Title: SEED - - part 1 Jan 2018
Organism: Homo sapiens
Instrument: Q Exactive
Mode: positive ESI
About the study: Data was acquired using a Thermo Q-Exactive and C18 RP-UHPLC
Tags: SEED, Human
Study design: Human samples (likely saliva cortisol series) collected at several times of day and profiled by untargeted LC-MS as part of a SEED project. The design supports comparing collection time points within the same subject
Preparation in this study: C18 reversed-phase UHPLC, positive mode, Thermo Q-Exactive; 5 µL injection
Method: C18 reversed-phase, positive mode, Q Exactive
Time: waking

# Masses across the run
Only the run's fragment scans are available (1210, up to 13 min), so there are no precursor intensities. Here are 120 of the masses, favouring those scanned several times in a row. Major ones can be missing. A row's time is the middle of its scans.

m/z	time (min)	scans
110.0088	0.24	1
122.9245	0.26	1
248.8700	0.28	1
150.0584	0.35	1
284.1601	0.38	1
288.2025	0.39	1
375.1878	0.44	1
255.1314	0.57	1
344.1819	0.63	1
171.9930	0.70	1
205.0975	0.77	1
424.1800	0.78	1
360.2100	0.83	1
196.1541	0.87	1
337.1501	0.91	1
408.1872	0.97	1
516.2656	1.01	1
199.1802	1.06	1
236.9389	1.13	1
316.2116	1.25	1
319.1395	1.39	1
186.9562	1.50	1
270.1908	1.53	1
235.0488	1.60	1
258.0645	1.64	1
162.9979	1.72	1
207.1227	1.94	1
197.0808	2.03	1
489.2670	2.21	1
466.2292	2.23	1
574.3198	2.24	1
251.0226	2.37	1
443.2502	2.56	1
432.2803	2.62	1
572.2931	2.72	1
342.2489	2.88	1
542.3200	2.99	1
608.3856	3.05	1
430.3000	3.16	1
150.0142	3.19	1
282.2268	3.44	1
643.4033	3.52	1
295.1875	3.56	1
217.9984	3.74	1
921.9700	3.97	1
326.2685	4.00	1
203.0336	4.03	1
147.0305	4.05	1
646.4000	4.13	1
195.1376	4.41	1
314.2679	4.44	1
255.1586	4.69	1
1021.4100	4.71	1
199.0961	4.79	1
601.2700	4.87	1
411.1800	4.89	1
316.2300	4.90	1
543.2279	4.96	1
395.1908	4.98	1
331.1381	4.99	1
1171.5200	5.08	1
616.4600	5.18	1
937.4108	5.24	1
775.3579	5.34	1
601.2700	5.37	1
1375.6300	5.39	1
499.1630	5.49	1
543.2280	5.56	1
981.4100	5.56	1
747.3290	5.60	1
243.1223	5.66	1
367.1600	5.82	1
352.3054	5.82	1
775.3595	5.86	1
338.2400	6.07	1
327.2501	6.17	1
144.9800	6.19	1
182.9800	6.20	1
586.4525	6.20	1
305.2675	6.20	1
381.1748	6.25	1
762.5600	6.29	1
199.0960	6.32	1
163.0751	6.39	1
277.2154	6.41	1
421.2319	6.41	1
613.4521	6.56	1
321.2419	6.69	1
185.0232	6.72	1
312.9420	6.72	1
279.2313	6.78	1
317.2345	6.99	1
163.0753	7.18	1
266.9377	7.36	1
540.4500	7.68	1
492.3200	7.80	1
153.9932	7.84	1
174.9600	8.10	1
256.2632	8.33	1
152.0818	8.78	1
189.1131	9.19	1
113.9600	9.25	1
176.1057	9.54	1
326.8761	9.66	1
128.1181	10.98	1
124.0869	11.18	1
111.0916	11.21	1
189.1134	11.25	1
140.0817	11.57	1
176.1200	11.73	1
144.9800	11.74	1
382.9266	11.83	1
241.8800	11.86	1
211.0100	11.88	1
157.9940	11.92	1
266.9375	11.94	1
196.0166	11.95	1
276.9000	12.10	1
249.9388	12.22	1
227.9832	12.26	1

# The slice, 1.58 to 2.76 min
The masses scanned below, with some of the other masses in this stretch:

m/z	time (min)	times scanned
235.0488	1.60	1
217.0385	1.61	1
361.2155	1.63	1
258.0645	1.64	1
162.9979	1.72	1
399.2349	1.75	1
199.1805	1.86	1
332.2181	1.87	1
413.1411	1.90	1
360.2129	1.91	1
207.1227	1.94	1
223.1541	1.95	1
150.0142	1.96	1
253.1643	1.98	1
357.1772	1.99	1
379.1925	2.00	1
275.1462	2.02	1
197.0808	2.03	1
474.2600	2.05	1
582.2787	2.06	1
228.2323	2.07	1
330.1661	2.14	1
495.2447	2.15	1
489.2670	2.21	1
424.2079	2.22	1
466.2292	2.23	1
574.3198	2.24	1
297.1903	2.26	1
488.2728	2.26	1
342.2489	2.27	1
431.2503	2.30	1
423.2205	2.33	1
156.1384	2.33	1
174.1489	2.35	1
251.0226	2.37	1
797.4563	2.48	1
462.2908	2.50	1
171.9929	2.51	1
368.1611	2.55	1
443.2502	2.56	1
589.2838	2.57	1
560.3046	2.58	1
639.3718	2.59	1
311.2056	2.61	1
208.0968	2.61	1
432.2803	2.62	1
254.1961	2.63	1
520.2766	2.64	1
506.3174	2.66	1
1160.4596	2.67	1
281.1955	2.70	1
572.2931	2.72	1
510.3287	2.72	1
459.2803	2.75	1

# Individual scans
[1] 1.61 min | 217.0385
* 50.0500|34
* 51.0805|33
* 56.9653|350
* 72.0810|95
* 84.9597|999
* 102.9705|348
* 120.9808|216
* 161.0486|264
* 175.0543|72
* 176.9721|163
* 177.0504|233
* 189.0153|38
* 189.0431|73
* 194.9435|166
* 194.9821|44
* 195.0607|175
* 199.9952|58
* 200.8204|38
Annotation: Probably not a sample metabolite as such: calcium adduct ion, CaC7H13O5+.

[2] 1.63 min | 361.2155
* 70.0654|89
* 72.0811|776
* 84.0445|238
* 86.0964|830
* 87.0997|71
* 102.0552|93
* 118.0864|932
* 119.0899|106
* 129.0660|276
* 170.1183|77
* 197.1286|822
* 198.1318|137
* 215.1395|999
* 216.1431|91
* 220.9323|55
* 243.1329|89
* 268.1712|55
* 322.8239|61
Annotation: Low-mass fragments fit 129.0660 C5H9N2O2+, 118.0864 C5H12NO2+, 86.0964 C5H12N+, 84.0445 C4H6NO+, 72.0811 C4H10N+. Candidate ion formulas, none certain: C17H33N2O4S+ 0.79. If right, neutral C17H32N2O4S, [M+H]+. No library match.

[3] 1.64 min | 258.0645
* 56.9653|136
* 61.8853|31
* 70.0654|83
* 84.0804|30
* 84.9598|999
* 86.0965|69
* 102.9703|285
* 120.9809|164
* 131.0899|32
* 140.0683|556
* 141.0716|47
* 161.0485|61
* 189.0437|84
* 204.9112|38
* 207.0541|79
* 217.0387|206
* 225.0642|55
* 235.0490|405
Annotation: Probably not a sample metabolite as such: calcium adduct ion, CaC9H16NO5+.

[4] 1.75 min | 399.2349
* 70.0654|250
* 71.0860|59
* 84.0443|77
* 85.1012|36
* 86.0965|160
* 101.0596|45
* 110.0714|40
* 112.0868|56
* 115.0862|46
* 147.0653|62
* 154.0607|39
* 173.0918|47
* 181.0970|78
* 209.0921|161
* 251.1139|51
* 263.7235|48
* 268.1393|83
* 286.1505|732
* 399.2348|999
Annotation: [M+H]+ of C17H30N6O5; a weak lead is Pyroglutamylisoleucylarginine, CCC(C)C(NC(=O)C1CCC(=O)N1)C(=O)NC(CCCN=C(N)N)C(=O)O or something close to it.

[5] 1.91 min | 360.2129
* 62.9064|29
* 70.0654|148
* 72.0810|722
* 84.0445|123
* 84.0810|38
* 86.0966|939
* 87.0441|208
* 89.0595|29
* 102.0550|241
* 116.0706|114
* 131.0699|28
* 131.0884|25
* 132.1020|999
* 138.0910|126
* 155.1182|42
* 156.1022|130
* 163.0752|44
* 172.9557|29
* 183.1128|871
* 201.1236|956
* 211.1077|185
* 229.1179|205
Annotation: [M+H]+ of C16H29N3O6; a weak lead is Glu-Val-Leu, CC(C)CC(NC(=O)C(NC(=O)C(N)CCC(=O)O)C(C)C)C(=O)O or something close to it. Class: Carboxylic acids and derivatives.
Possible structures for C16H29N3O6 [M+H]+ (probability): Glu-Val-Leu, CC(C)CC(NC(=O)C(NC(=O)C(N)CCC(=O)O)C(C)C)C(=O)O (0.36); Glu-Val-Ile, CCC(C)C(NC(=O)C(NC(=O)C(N)CCC(=O)O)C(C)C)C(=O)O (0.05); none of these (0.59)

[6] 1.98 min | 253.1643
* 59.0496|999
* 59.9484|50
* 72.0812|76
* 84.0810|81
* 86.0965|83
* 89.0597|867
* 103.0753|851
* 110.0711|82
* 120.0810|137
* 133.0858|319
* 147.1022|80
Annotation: Tentative: 2,5,8,11,14-Pentaoxahexadecan-16-ol (C11H24O6, [M+H]+), COCCOCCOCCOCCOCCO, or a close isomer. Class: Organic oxygen compounds / Organooxygen compounds.

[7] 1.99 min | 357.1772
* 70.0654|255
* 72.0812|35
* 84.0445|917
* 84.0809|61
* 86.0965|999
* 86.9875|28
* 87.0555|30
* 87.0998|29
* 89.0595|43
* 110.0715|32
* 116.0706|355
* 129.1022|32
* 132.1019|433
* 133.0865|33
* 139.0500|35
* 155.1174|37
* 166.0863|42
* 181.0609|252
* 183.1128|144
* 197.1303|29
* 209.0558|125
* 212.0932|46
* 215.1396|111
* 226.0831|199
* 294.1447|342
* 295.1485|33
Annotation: Ion C15H25N4O6+, likely [M+H]+ of C15H24N4O6; structure open.
Possible structures for C15H24N4O6 [M+H]+ (probability): CCC(C)C(NC(=O)C(CC(N)=O)NC(=O)C1CCC(=O)N1)C(=O)O (in silico) (0.12); none of these (0.88)

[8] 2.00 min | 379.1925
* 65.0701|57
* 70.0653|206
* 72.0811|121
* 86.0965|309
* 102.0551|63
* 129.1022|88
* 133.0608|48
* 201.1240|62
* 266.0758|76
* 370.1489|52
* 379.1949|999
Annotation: Low-mass fragments fit 129.1022 C6H13N2O+, 102.0551 C4H8NO2+, 86.0965 C5H12N+, 72.0811 C4H10N+, 70.0653 C4H8N+. No formula scored well. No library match.

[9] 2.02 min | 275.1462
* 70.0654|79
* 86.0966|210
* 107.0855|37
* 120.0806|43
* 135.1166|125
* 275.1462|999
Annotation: Elutes with scan 6, and the two masses fit one molecule, C11H24O6, as [M+H]+ there and [M+Na]+ here. From this scan alone: Low-mass fragments fit 135.1166 C10H15+, 120.0806 C8H10N+, 107.0855 C8H11+, 86.0966 C5H12N+, 70.0654 C4H8N+. No formula scored well. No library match.

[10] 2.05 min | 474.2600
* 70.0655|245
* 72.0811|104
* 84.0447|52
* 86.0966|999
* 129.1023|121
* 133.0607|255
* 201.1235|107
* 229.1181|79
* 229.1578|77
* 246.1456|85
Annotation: Low-mass fragments fit 129.1023 C6H13N2O+, 86.0966 C5H12N+, 84.0447 C4H6NO+, 72.0811 C4H10N+, 70.0655 C4H8N+. Candidate ion formulas, none certain: C25H36N3O6+ 0.55. If right, neutral C25H35N3O6, [M+H]+. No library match.

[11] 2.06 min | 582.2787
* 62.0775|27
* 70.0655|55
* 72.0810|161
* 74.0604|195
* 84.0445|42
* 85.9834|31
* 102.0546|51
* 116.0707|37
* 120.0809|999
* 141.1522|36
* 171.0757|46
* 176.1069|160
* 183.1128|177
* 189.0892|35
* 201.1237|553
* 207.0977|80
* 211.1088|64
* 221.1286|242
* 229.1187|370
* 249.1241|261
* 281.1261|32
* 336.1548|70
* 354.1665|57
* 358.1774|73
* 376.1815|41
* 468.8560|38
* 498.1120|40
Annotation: Low-mass fragments fit 120.0809 C8H10N+, 102.0546 C4H8NO2+, 74.0604 C3H8NO+, 72.0810 C4H10N+, 70.0655 C4H8N+. No formula scored well. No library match.

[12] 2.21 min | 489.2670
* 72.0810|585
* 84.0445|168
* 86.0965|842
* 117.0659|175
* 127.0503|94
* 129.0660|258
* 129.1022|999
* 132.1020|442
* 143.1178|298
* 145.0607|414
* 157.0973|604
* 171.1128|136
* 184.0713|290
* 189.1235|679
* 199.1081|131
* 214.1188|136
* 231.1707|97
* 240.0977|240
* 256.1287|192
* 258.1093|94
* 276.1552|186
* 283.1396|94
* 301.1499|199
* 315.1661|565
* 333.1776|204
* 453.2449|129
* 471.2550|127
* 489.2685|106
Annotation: Precursor loses H2O to 471.2550, 2 H2O to 453.2449. Low-mass fragments fit 157.0973 C7H13N2O2+, 132.1020 C6H14NO2+, 129.1022 C6H13N2O+, 86.0965 C5H12N+, 72.0810 C4H10N+. Candidate ion formulas, none certain: C20H37N6O8+ 0.08. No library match.

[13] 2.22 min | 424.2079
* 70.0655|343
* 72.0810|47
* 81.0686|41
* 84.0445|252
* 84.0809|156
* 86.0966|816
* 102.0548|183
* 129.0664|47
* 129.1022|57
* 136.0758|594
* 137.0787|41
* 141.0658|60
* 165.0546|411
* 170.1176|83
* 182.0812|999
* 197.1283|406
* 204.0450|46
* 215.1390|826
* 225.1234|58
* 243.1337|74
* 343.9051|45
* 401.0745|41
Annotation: [M+H]+ of C20H29N3O7; a weak lead is Glu-Leu-Tyr, CC(C)CC(NC(=O)C(N)CCC(=O)O)C(=O)NC(Cc1ccc(O)cc1)C(=O)O or something close to it.
Possible structures for C20H29N3O7 [M+H]+ (probability): Glu-Leu-Tyr, CC(C)CC(NC(=O)C(N)CCC(=O)O)C(=O)NC(Cc1ccc(O)cc1)C(=O)O (0.07); Leu-Glu-Tyr, CC(C)CC(N)C(=O)NC(CCC(=O)O)C(=O)NC(Cc1ccc(O)cc1)C(=O)O (0.05); Glu-Ile-Tyr, CCC(C)C(NC(=O)C(N)CCC(=O)O)C(=O)NC(Cc1ccc(O)cc1)C(=O)O (0.04); Ile-Glu-Tyr, CCC(C)C(N)C(=O)NC(CCC(=O)O)C(=O)NC(Cc1ccc(O)cc1)C(=O)O (0.03); none of these (0.81)

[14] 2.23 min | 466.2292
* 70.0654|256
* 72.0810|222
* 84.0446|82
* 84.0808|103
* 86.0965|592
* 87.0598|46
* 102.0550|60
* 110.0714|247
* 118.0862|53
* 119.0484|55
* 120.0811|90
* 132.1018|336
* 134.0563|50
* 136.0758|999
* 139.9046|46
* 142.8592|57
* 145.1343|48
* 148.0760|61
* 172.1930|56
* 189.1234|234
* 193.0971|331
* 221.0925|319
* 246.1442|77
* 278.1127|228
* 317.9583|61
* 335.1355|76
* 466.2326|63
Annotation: [M+H]+ of C21H31N5O7; a weak lead is CC(C)CC(NC(=O)CNC(=O)CNC(=O)CNC(=O)C(N)Cc1ccc(O)cc1)C(=O)O or something close to it. Class: Polypeptides.
Possible structures for C21H31N5O7 [M+H]+ (probability): CC(C)CC(NC(=O)CNC(=O)CNC(=O)CNC(=O)C(N)Cc1ccc(O)cc1)C(=O)O (0.35); none of these (0.65)

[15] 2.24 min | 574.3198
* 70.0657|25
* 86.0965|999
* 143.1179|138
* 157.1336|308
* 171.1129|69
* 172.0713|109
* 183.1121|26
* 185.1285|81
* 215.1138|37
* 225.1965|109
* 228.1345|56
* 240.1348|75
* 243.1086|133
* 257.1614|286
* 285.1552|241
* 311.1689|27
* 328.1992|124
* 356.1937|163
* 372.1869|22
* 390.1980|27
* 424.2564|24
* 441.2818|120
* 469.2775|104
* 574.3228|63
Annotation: Ion C24H44N7O9+, likely [M+H]+ of C24H43N7O9; structure open.

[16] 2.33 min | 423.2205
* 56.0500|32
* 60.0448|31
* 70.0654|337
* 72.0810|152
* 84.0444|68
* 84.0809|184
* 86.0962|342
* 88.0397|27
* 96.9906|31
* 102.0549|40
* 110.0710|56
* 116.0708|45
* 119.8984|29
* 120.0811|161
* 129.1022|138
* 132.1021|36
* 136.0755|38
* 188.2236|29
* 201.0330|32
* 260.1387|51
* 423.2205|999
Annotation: Low-mass fragments fit 120.0811 C8H10N+, 86.0962 C5H12N+, 84.0809 C5H10N+, 72.0810 C4H10N+, 70.0654 C4H8N+. No formula scored well. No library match.

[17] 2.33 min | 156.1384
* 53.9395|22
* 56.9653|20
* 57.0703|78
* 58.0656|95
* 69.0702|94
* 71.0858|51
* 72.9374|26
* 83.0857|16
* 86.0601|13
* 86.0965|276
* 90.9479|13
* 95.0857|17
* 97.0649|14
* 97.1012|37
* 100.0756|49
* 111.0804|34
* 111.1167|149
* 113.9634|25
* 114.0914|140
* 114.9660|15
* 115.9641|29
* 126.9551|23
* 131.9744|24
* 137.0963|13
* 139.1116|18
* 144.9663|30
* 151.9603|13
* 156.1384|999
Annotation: Precursor loses C3H6 to 114.0914, CH3NO to 111.1167, C2H7N to 111.0804, C4H8 to 100.0756. Likely the lipid FA 9:1 amide (C9H17NO, [M+H]+).

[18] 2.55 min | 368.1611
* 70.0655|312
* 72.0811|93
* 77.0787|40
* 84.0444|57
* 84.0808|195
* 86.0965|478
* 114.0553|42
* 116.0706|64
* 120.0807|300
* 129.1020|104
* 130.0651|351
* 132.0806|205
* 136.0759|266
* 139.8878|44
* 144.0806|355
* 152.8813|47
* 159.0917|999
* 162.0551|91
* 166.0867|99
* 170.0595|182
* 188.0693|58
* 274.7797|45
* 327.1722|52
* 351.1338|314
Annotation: Precursor loses NH3 to 351.1338. Likely Tryptophyltyrosine, NC(Cc1c[nH]c2ccccc12)C(=O)NC(Cc1ccc(O)cc1)C(=O)O or a close isomer (C20H21N3O4, [M+H]+). Class: Carboxylic acids and derivatives.

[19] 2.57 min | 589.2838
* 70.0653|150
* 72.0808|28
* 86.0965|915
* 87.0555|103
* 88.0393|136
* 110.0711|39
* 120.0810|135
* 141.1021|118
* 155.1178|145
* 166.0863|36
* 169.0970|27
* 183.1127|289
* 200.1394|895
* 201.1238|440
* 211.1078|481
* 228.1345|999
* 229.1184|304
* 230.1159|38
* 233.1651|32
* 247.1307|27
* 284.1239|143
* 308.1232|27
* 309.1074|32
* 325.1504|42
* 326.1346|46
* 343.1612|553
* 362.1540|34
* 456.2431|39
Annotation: Low-mass fragments fit 155.1178 C8H15N2O+, 120.0810 C8H10N+, 88.0393 C3H6NO2+, 86.0965 C5H12N+, 70.0653 C4H8N+. No formula scored well. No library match.

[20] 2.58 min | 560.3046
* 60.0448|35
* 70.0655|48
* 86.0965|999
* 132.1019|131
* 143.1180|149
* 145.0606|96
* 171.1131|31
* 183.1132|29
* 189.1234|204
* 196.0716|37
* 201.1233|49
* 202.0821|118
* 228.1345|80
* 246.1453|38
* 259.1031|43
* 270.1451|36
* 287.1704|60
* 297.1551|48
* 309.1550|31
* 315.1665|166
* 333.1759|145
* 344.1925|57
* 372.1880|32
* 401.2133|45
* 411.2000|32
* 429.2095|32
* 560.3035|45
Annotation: Tentative composition C23H42N7O9+. This spectrum alone may not be enough to confirm it.

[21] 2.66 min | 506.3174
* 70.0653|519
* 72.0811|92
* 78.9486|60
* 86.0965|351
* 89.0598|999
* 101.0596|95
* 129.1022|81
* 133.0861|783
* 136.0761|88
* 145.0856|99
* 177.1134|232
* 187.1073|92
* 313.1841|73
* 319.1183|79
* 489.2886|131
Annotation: Tentative composition C21H48NO12+.

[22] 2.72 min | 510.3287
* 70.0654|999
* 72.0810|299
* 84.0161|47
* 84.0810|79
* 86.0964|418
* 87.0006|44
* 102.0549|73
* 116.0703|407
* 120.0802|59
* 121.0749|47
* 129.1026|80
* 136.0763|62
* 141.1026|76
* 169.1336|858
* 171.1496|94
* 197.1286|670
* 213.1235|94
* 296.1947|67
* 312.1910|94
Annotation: Likely CC(C)C(N)C(=O)NC(C(=O)N1CCCC1C(=O)NC(C(=O)N1CCCC1C(=O)O)C(C)C)C(C)C or a close isomer (C25H43N5O6, [M+H]+).

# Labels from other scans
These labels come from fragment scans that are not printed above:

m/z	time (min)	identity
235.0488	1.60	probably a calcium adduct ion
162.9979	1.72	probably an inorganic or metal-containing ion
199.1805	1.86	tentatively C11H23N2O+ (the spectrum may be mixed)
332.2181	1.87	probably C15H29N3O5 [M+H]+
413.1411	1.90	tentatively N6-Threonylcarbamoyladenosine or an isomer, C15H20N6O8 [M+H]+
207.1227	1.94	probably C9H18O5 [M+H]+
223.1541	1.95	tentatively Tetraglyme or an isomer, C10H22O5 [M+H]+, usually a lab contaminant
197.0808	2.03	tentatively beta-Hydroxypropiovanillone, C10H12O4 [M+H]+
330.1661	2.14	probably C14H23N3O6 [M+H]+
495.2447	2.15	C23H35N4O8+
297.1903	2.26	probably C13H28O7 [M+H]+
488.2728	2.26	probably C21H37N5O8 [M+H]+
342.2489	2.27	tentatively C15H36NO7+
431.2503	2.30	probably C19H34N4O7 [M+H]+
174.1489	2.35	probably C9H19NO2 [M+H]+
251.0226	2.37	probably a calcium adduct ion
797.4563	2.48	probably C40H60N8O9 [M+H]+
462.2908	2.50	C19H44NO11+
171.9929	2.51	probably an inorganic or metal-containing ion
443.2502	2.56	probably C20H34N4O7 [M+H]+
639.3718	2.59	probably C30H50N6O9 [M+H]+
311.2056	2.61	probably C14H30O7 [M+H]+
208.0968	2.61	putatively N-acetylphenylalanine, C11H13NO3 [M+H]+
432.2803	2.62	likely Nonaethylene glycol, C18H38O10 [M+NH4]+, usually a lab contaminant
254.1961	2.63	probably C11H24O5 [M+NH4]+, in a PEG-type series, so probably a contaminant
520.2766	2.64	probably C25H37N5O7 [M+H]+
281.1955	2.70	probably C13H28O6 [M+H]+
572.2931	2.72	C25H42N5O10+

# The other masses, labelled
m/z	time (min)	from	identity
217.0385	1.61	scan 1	probably a calcium adduct ion
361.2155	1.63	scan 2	unknown
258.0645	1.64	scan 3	probably a calcium adduct ion
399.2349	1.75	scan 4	tentatively Pyroglutamylisoleucylarginine or an isomer, C17H30N6O5 [M+H]+
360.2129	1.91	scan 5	tentatively Glu-Val-Leu or an isomer, C16H29N3O6 [M+H]+
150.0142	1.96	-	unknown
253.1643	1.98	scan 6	tentatively 2,5,8,11,14-Pentaoxahexadecan-16-ol or an isomer, C11H24O6 [M+H]+, usually a lab contaminant
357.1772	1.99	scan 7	probably C15H24N4O6 [M+H]+
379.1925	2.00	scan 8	unknown
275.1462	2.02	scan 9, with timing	probably [M+Na]+ of the molecule that gives 253.1643 (tentatively 2,5,8,11,14-Pentaoxahexadecan-16-ol or an isomer), usually a lab contaminant
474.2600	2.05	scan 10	unknown
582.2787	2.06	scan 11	unknown
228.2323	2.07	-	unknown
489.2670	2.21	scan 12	unknown
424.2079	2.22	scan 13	tentatively Glu-Leu-Tyr or an isomer, C20H29N3O7 [M+H]+
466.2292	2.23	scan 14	tentatively CC(C)CC(NC(=O)CNC(=O)CNC(=O)CNC(=O)C(N)Cc1ccc(O)cc1)C(=O)O or an isomer, C21H31N5O7 [M+H]+
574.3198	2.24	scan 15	probably C24H43N7O9 [M+H]+
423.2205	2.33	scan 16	unknown
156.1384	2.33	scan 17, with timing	likely FA 9:1 amide, C9H17NO [M+H]+, though it may just be [M+H-H2O]+ of the molecule that gives 174.1489 (C9H19NO2)
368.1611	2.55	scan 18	likely Tryptophyltyrosine or an isomer, C20H21N3O4 [M+H]+
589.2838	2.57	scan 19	unknown
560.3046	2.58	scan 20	tentatively C23H42N7O9+
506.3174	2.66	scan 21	tentatively C21H48NO12+
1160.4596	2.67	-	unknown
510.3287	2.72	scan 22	likely CC(C)C(N)C(=O)NC(C(=O)N1CCCC1C(=O)NC(C(=O)N1CCCC1C(=O)O)C(C)C)C(C)C or an isomer, C25H43N5O6 [M+H]+
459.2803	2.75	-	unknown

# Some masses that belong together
- At 1.98 min, 2 masses probably come from one molecule, tentatively 2,5,8,11,14-Pentaoxahexadecan-16-ol or an isomer (C11H24O6), usually a lab contaminant: 253.1643 [M+H]+ and 275.1462 [M+Na]+.